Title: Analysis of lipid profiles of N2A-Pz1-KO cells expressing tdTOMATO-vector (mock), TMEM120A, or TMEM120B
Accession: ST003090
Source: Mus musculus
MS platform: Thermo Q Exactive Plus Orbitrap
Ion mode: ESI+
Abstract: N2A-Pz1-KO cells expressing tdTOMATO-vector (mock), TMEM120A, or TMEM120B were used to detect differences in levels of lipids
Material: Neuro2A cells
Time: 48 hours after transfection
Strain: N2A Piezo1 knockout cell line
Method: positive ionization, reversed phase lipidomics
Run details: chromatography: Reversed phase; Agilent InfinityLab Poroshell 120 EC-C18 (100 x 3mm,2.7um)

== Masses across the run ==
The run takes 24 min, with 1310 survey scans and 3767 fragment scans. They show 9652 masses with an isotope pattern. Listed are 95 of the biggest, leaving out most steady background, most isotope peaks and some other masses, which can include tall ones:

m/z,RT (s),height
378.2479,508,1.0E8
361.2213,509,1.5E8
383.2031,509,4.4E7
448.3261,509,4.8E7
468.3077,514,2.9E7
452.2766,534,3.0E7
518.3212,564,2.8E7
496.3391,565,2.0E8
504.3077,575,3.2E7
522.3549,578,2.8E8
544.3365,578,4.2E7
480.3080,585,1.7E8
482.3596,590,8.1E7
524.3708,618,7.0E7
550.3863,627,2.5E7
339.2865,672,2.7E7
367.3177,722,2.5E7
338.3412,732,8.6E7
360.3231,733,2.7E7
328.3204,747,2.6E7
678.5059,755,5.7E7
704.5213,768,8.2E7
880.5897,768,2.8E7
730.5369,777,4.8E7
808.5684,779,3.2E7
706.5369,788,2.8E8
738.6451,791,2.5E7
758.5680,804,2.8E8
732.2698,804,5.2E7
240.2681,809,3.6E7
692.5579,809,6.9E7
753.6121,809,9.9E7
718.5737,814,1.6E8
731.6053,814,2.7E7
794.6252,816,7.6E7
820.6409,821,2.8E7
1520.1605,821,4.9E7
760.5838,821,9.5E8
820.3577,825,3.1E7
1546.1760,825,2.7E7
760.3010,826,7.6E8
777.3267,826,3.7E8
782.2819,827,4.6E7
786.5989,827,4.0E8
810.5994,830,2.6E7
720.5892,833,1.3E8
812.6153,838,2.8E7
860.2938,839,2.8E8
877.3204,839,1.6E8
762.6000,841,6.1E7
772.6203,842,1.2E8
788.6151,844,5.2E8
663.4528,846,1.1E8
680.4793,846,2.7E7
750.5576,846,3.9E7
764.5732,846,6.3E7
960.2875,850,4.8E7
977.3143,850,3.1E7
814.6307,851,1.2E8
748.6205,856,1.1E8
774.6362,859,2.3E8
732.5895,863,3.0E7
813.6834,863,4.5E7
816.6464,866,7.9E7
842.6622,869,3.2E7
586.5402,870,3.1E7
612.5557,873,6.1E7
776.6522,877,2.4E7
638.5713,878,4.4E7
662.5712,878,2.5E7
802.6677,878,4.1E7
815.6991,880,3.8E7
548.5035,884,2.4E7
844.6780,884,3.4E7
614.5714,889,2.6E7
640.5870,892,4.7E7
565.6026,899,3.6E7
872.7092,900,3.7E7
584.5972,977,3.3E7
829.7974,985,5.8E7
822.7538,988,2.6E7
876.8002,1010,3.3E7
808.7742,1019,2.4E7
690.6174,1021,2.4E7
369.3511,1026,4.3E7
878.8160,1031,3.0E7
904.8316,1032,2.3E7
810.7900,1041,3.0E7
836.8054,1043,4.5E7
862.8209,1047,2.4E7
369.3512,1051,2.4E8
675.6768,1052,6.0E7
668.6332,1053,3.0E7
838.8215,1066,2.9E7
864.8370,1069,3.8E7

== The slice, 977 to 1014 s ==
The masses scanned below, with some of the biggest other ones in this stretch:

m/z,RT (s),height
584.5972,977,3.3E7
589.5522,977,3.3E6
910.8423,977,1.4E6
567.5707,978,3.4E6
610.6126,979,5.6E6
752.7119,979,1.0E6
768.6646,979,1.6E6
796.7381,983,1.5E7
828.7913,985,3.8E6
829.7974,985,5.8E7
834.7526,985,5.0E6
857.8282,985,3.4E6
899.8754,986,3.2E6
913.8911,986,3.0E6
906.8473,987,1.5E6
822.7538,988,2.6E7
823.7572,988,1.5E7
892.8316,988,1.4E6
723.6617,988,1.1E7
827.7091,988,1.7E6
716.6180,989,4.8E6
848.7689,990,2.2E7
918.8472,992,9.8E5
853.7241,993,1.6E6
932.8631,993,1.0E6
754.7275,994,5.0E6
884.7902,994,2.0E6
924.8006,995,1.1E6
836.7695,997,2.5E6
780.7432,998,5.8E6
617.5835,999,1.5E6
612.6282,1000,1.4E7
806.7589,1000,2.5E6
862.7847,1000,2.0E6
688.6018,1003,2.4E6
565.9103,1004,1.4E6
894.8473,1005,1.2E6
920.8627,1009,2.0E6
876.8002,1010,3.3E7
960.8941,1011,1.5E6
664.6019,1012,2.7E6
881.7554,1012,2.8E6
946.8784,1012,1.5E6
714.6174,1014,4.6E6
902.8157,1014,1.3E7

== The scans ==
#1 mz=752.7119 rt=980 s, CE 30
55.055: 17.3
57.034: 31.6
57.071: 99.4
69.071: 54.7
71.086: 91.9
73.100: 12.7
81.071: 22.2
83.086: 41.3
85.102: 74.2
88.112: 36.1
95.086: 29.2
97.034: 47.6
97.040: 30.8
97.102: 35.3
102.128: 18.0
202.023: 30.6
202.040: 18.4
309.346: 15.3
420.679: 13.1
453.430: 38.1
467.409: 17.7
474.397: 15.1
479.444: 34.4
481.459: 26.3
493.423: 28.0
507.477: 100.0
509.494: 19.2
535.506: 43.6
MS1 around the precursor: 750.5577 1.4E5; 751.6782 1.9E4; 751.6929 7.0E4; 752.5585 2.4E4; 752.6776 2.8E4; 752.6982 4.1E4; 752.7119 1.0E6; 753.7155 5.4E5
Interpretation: Composition C47H94NO5+; not identified further. Likely class: Glycerolipids.
Annotated peaks: 55.055: C4H7+; 57.034: C3H5O+; 57.071: C4H9+; 69.071: C5H9+; 71.086: C5H11+; 81.071: C6H9+; 83.086: C6H11+; 85.102: C6H13+; 95.086: C7H11+; 97.102: C7H13+; 453.430: C29H57O3+; 507.477: C33H63O3+; 509.494: C33H65O3+

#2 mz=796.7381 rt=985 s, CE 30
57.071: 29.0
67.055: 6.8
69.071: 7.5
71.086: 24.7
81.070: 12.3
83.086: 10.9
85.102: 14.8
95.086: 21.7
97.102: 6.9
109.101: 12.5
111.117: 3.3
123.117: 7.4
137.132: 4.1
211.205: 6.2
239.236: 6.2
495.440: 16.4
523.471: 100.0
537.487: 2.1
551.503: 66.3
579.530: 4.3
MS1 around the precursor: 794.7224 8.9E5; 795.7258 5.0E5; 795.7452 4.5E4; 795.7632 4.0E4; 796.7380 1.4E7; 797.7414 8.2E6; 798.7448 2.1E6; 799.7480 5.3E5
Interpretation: triacylglycerol; TG 46:0; C49H94O6; [M+NH4]+.
Annotated peaks: 57.071: C4H9+; 67.055: C5H7+; 69.071: C5H9+; 71.086: C5H11+; 81.070: C6H9+; 83.086: C6H11+; 85.102: C6H13+; 95.086: C7H11+; 97.102: C7H13+; 109.101: C8H13+; 123.117: C9H15+; 137.132: C10H17+

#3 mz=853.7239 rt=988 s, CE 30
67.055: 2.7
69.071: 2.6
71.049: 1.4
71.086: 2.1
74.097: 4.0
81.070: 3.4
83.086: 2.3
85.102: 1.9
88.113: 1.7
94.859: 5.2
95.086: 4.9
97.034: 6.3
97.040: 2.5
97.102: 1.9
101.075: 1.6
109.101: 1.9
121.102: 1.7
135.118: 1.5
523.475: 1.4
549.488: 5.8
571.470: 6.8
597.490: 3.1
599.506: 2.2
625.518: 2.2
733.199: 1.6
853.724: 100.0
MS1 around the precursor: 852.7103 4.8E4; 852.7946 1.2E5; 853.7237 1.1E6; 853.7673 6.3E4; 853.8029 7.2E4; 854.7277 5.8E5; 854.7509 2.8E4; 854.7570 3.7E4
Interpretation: Best ion formula, uncertain: C53H98NaO6+.
Annotated peaks: 67.055: C5H7+; 69.071: C5H9+; 71.049: C4H7O+; 71.086: C5H11+; 81.070: C6H9+; 83.086: C6H11+; 85.102: C6H13+; 95.086: C7H11+; 97.102: C7H13+; 109.101: C8H13+; 121.102: C9H13+; 135.118: C10H15+; 523.475: C33H63O4+; 571.470: C35H64NaO4+; 599.506: C39H67O4+; 625.518: C39H70NaO4+; 853.724: precursor

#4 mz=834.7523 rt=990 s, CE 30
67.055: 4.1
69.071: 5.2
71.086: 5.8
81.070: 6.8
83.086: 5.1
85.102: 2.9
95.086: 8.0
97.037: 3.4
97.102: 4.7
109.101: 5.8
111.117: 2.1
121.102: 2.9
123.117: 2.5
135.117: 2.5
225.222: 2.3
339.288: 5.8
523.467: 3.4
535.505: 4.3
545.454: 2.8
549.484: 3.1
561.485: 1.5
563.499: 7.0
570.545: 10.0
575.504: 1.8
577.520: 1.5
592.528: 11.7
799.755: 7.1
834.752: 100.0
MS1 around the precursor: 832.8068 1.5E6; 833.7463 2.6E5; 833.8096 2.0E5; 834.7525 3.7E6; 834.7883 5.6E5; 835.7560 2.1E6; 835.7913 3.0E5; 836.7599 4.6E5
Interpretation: Best ion formula, uncertain: C52H100NO6+.
Annotated peaks: 67.055: C5H7+; 69.071: C5H9+; 71.086: C5H11+; 81.070: C6H9+; 83.086: C6H11+; 85.102: C6H13+; 95.086: C7H11+; 97.102: C7H13+; 109.101: C8H13+; 111.117: C8H15+; 121.102: C9H13+; 123.117: C9H15+; 135.117: C10H15+; 225.222: C15H29O+; 575.504: C37H67O4+; 577.520: C37H69O4+; 834.752: precursor

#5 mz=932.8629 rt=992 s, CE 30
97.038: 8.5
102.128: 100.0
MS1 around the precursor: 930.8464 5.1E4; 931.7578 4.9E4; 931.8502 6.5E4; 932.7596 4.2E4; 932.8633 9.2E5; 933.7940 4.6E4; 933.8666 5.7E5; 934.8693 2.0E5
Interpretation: Best ion formula, uncertain: C59H114NO6+.

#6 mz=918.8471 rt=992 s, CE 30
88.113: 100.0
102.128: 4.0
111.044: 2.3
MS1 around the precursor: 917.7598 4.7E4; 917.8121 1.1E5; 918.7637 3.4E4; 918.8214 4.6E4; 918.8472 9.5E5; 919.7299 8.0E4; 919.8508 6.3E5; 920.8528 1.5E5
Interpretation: Best ion formula, uncertain: C58H112NO6+. Likely class: Glycerolipids.

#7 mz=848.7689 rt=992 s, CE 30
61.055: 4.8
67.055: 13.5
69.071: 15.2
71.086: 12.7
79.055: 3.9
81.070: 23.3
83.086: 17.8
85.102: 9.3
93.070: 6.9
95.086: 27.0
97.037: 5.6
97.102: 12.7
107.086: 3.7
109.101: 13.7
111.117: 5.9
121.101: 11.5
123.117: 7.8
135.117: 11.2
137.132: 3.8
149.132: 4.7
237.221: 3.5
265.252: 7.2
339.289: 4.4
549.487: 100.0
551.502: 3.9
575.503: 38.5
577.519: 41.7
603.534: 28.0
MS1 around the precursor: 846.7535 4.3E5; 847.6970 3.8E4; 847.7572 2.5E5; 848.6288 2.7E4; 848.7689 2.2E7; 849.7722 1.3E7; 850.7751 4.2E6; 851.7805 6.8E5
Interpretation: Level 3: TG 50:2 | C53H98O6 | [M+NH4]+.
Annotated peaks: 67.055: C5H7+; 69.071: C5H9+; 71.086: C5H11+; 81.070: C6H9+; 83.086: C6H11+; 85.102: C6H13+; 93.070: C7H9+; 95.086: C7H11+; 97.102: C7H13+; 109.101: C8H13+; 111.117: C8H15+; 121.101: C9H13+; 123.117: C9H15+; 135.117: C10H15+; 149.132: C11H17+

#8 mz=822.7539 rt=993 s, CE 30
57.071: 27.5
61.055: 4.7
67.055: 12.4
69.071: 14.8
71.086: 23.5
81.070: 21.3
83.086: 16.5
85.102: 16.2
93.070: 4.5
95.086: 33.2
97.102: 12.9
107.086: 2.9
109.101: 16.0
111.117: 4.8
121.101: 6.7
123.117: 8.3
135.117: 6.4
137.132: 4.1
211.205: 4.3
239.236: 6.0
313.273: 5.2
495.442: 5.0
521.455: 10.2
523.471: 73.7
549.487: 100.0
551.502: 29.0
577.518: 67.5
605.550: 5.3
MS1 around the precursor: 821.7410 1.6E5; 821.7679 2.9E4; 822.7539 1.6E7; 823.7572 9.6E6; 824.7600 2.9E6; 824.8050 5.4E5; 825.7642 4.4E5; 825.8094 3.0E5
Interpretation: Lipid: TG 48:1 (C51H96O6, [M+NH4]+).
Annotated peaks: 57.071: C4H9+; 67.055: C5H7+; 69.071: C5H9+; 71.086: C5H11+; 81.070: C6H9+; 83.086: C6H11+; 85.102: C6H13+; 93.070: C7H9+; 95.086: C7H11+; 97.102: C7H13+; 109.101: C8H13+; 111.117: C8H15+; 121.101: C9H13+; 123.117: C9H15+; 135.117: C10H15+; 137.132: C10H17+; 211.205: C14H27O+; 495.442: C31H59O4+

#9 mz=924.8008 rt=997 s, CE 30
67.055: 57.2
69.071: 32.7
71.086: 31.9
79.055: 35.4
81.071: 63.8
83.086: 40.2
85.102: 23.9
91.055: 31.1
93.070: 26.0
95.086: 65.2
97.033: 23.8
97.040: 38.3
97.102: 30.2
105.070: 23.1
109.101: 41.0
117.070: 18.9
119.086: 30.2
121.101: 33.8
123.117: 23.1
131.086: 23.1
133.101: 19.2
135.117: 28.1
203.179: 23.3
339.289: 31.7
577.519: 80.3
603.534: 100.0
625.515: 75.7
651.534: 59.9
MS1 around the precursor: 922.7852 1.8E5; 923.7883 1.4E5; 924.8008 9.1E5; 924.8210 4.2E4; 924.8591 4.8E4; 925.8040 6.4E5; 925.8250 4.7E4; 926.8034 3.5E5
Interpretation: Composition C59H106NO6+; not identified further. Likely class: Glycerolipids.
Annotated peaks: 67.055: C5H7+; 69.071: C5H9+; 71.086: C5H11+; 79.055: C6H7+; 81.071: C6H9+; 83.086: C6H11+; 85.102: C6H13+; 91.055: C7H7+; 93.070: C7H9+; 95.086: C7H11+; 97.102: C7H13+; 105.070: C8H9+; 109.101: C8H13+; 117.070: C9H9+; 119.086: C9H11+; 121.101: C9H13+; 123.117: C9H15+; 131.086: C10H11+; 133.101: C10H13+; 135.117: C10H15+; 203.179: C15H23+

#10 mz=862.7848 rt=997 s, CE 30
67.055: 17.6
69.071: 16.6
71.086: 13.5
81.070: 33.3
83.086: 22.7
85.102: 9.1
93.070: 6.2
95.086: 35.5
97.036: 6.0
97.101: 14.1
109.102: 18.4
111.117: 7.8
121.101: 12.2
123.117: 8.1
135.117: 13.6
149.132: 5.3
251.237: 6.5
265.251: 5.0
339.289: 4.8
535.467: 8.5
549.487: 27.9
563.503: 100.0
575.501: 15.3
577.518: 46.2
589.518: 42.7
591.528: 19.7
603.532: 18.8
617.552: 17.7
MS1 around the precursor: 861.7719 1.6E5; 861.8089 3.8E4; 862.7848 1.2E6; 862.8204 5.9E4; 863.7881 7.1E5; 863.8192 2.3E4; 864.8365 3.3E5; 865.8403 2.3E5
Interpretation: [M+NH4]+ of TG 51:2, C54H100O6 (rule-based lipid annotation).
Annotated peaks: 67.055: C5H7+; 69.071: C5H9+; 71.086: C5H11+; 81.070: C6H9+; 83.086: C6H11+; 85.102: C6H13+; 93.070: C7H9+; 95.086: C7H11+; 97.101: C7H13+; 109.102: C8H13+; 111.117: C8H15+; 121.101: C9H13+; 123.117: C9H15+; 135.117: C10H15+; 149.132: C11H17+; 617.552: C40H73O4+

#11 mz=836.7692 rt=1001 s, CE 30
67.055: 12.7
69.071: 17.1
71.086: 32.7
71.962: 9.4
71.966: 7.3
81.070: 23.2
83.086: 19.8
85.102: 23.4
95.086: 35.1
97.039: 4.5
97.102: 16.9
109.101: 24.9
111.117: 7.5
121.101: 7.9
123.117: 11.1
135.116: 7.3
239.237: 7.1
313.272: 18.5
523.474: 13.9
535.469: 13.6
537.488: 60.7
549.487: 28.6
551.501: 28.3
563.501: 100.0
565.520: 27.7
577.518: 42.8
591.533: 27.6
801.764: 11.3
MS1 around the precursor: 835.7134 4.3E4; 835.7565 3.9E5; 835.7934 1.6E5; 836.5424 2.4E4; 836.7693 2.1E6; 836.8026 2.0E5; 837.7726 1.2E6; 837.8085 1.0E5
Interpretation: Level 3: TG 49:1 | C52H98O6 | [M+NH4]+.
Annotated peaks: 67.055: C5H7+; 69.071: C5H9+; 71.086: C5H11+; 81.070: C6H9+; 83.086: C6H11+; 85.102: C6H13+; 95.086: C7H11+; 97.102: C7H13+; 109.101: C8H13+; 111.117: C8H15+; 121.101: C9H13+; 123.117: C9H15+; 135.116: C10H15+; 239.237: C16H31O+; 523.474: C33H63O4+; 537.488: C34H65O4+; 565.520: C36H69O4+

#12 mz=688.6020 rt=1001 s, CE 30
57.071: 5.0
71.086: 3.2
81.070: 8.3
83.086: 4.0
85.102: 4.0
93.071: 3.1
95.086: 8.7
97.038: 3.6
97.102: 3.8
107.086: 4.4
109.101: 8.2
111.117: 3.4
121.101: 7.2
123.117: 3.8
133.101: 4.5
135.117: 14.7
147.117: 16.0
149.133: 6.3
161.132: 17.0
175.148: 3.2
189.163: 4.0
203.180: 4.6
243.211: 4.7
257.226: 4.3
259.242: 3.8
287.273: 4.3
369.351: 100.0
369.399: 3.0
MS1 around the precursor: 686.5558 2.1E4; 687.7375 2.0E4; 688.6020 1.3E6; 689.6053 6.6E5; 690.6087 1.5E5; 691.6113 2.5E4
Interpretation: Fragments are those of a cholesteryl ester. Mass fits CE 20:5, C47H74O2, as [M+NH4]+.
Annotated peaks: 57.071: C4H9+; 81.070: C6H9+; 83.086: C6H11+; 85.102: C6H13+; 95.086: C7H11+; 107.086: C8H11+; 109.101: C8H13+; 121.101: C9H13+; 133.101: C10H13+; 135.117: C10H15+; 147.117: C11H15+; 149.133: C11H17+; 203.180: C15H23+; 243.211: C18H27+; 257.226: C19H29+; 287.273: C21H35+

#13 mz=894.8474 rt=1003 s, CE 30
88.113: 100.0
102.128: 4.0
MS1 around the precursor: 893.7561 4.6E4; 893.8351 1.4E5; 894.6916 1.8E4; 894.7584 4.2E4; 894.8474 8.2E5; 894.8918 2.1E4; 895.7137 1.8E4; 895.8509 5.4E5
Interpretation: Best ion formula, uncertain: C56H112NO6+. Likely class: Glycerolipids.

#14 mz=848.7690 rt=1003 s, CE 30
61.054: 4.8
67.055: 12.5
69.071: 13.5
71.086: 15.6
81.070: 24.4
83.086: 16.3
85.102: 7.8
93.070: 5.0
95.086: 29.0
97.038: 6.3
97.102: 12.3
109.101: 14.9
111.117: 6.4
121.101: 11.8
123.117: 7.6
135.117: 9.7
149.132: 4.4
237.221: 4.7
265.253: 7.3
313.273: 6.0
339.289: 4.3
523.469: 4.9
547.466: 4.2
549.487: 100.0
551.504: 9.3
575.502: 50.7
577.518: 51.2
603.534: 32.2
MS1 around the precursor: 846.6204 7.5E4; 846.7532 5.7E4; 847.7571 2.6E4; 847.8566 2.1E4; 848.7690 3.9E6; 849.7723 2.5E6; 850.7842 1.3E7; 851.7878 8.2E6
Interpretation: Lipid: TG 50:2 (C53H98O6, [M+NH4]+). Only the total of carbons and double bonds is known.
Annotated peaks: 67.055: C5H7+; 69.071: C5H9+; 71.086: C5H11+; 81.070: C6H9+; 83.086: C6H11+; 85.102: C6H13+; 93.070: C7H9+; 95.086: C7H11+; 97.102: C7H13+; 109.101: C8H13+; 111.117: C8H15+; 121.101: C9H13+; 123.117: C9H15+; 135.117: C10H15+; 149.132: C11H17+; 265.253: C18H33O+; 551.504: C35H67O4+

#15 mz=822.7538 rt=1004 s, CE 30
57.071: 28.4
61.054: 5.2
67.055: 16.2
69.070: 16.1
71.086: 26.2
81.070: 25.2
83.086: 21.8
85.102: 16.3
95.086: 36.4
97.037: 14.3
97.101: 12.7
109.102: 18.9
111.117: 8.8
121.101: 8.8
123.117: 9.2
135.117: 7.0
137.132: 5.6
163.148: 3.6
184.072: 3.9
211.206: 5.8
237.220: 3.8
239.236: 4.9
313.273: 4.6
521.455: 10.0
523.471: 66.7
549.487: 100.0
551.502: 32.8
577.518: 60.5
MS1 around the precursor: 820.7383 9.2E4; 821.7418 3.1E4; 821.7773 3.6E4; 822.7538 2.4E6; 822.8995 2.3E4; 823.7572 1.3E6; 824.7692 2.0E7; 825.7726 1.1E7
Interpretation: [M+NH4]+ of TG 48:1, C51H96O6 (rule-based lipid annotation).
Annotated peaks: 57.071: C4H9+; 67.055: C5H7+; 69.070: C5H9+; 71.086: C5H11+; 81.070: C6H9+; 83.086: C6H11+; 85.102: C6H13+; 95.086: C7H11+; 97.101: C7H13+; 109.102: C8H13+; 111.117: C8H15+; 121.101: C9H13+; 123.117: C9H15+; 135.117: C10H15+; 137.132: C10H17+; 211.206: C14H27O+

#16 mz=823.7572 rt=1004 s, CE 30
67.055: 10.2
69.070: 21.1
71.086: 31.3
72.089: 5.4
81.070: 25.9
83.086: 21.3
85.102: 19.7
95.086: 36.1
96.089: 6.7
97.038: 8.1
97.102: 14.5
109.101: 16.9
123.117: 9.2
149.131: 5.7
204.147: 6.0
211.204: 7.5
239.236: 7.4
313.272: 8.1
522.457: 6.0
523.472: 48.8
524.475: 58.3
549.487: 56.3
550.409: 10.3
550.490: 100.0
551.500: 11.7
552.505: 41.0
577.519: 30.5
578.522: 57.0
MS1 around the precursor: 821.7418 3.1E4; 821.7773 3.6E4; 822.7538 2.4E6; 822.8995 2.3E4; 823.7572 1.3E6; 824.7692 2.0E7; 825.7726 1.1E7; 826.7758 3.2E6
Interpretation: Composition C51H100NO6+; not identified further. What was isolated is the M+1 isotope of that ion.

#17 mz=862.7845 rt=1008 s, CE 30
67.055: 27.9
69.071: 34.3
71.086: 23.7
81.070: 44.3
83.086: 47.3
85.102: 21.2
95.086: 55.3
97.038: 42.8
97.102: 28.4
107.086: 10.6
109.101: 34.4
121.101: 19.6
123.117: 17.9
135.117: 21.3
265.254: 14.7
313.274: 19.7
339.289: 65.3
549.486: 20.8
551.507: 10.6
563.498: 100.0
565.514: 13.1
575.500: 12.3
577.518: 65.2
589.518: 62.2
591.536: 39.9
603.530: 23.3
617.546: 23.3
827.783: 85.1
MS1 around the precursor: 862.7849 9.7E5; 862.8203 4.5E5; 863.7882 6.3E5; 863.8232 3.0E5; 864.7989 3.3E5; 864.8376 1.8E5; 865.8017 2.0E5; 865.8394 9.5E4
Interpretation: Lipid: TG 51:2 (C54H100O6, [M+NH4]+).
Annotated peaks: 67.055: C5H7+; 69.071: C5H9+; 71.086: C5H11+; 81.070: C6H9+; 83.086: C6H11+; 85.102: C6H13+; 95.086: C7H11+; 97.102: C7H13+; 107.086: C8H11+; 109.101: C8H13+; 121.101: C9H13+; 123.117: C9H15+; 135.117: C10H15+; 265.254: C18H33O+; 313.274: C19H37O3+; 591.536: C38H71O4+

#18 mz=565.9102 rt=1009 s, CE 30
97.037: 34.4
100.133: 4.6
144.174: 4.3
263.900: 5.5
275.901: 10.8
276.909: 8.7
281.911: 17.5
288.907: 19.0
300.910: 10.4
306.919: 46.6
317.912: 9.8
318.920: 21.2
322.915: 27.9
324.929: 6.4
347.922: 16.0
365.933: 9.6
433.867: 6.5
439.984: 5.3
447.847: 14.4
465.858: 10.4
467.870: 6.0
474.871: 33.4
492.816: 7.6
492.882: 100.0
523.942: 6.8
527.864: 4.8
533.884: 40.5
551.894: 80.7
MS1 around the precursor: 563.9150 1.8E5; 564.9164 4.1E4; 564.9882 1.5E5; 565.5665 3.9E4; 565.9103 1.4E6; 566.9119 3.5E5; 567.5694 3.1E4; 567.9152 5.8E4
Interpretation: Reads as inorganic or metal-containing ion.

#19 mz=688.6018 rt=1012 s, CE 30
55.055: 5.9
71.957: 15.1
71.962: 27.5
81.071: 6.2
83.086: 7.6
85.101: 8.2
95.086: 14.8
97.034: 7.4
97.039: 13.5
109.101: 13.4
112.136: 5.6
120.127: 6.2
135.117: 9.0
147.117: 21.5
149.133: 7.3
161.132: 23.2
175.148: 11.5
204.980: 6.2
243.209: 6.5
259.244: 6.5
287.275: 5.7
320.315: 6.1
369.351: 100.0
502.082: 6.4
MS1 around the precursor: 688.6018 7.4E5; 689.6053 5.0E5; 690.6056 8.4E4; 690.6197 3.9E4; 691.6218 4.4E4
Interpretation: Level 3: CE 20:5 | C47H74O2 | [M+NH4]+.
Annotated peaks: 55.055: C4H7+; 81.071: C6H9+; 83.086: C6H11+; 85.101: C6H13+; 95.086: C7H11+; 109.101: C8H13+; 135.117: C10H15+; 147.117: C11H15+; 149.133: C11H17+; 161.132: C12H17+; 175.148: C13H19+; 287.275: C21H35+

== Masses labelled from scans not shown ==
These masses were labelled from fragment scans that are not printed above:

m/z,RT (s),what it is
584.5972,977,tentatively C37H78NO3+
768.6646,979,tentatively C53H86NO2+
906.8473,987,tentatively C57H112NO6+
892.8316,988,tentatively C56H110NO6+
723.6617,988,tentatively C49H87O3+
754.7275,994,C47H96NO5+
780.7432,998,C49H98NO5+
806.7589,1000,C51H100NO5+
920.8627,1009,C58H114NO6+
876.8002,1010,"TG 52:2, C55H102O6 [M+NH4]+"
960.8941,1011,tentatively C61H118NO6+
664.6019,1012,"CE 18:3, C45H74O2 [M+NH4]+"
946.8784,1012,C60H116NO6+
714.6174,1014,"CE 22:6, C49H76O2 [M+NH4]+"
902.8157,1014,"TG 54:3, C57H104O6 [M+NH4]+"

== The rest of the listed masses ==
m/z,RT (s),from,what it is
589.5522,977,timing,probably [M+Na]+ of the molecule that gives 584.5972 (tentatively C37H74O3)
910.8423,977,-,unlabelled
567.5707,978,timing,probably [M+H]+ of the molecule that gives 584.5972 (tentatively C37H74O3)
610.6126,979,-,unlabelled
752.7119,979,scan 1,C47H94NO5+
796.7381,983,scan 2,"TG 46:0, C49H94O6 [M+NH4]+"
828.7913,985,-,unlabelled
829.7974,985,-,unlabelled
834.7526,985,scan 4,tentatively C52H100NO6+
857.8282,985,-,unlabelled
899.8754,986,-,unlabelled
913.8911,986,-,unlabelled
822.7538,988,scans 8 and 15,"TG 48:1, C51H96O6 [M+NH4]+"
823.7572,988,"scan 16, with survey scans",probably an isotope peak of 822.7538
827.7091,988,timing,probably [M+Na]+ of the molecule that gives 822.7538 (TG 48:1)
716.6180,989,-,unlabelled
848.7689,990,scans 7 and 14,"TG 50:2, C53H98O6 [M+NH4]+"
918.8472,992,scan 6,tentatively C58H112NO6+
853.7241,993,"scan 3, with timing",probably [M+Na]+ of the molecule that gives 848.7689 (TG 50:2)
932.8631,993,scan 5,tentatively C59H114NO6+
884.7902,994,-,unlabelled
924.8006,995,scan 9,C59H106NO6+
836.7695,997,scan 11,"TG 49:1, C52H98O6 [M+NH4]+"
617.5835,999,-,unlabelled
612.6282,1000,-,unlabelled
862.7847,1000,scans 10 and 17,"TG 51:2, C54H100O6 [M+NH4]+"
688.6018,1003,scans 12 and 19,"CE 20:5, C47H74O2 [M+NH4]+"
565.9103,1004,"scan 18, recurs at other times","probably an inorganic or metal-containing ion (perhaps background, or a peak's tail)"
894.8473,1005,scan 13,tentatively C56H112NO6+
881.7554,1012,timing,probably [M+Na]+ of the molecule that gives 876.8002 (TG 52:2)

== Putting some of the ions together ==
- At 977 s, 3 masses probably come from one molecule, C37H74O3: 584.5972 [M+NH4]+, 567.5707 [M+H]+ and 589.5522 [M+Na]+.
- At 988 s, 2 masses probably come from one molecule, TG 48:1 (C51H96O6): 822.7538 [M+NH4]+ and 827.7091 [M+Na]+.
- At 990 s, 2 masses probably come from one molecule, TG 50:2 (C53H98O6): 848.7689 [M+NH4]+ and 853.7241 [M+Na]+.
- At 1010 s, 2 masses probably come from one molecule, TG 52:2 (C55H102O6): 876.8002 [M+NH4]+ and 881.7554 [M+Na]+.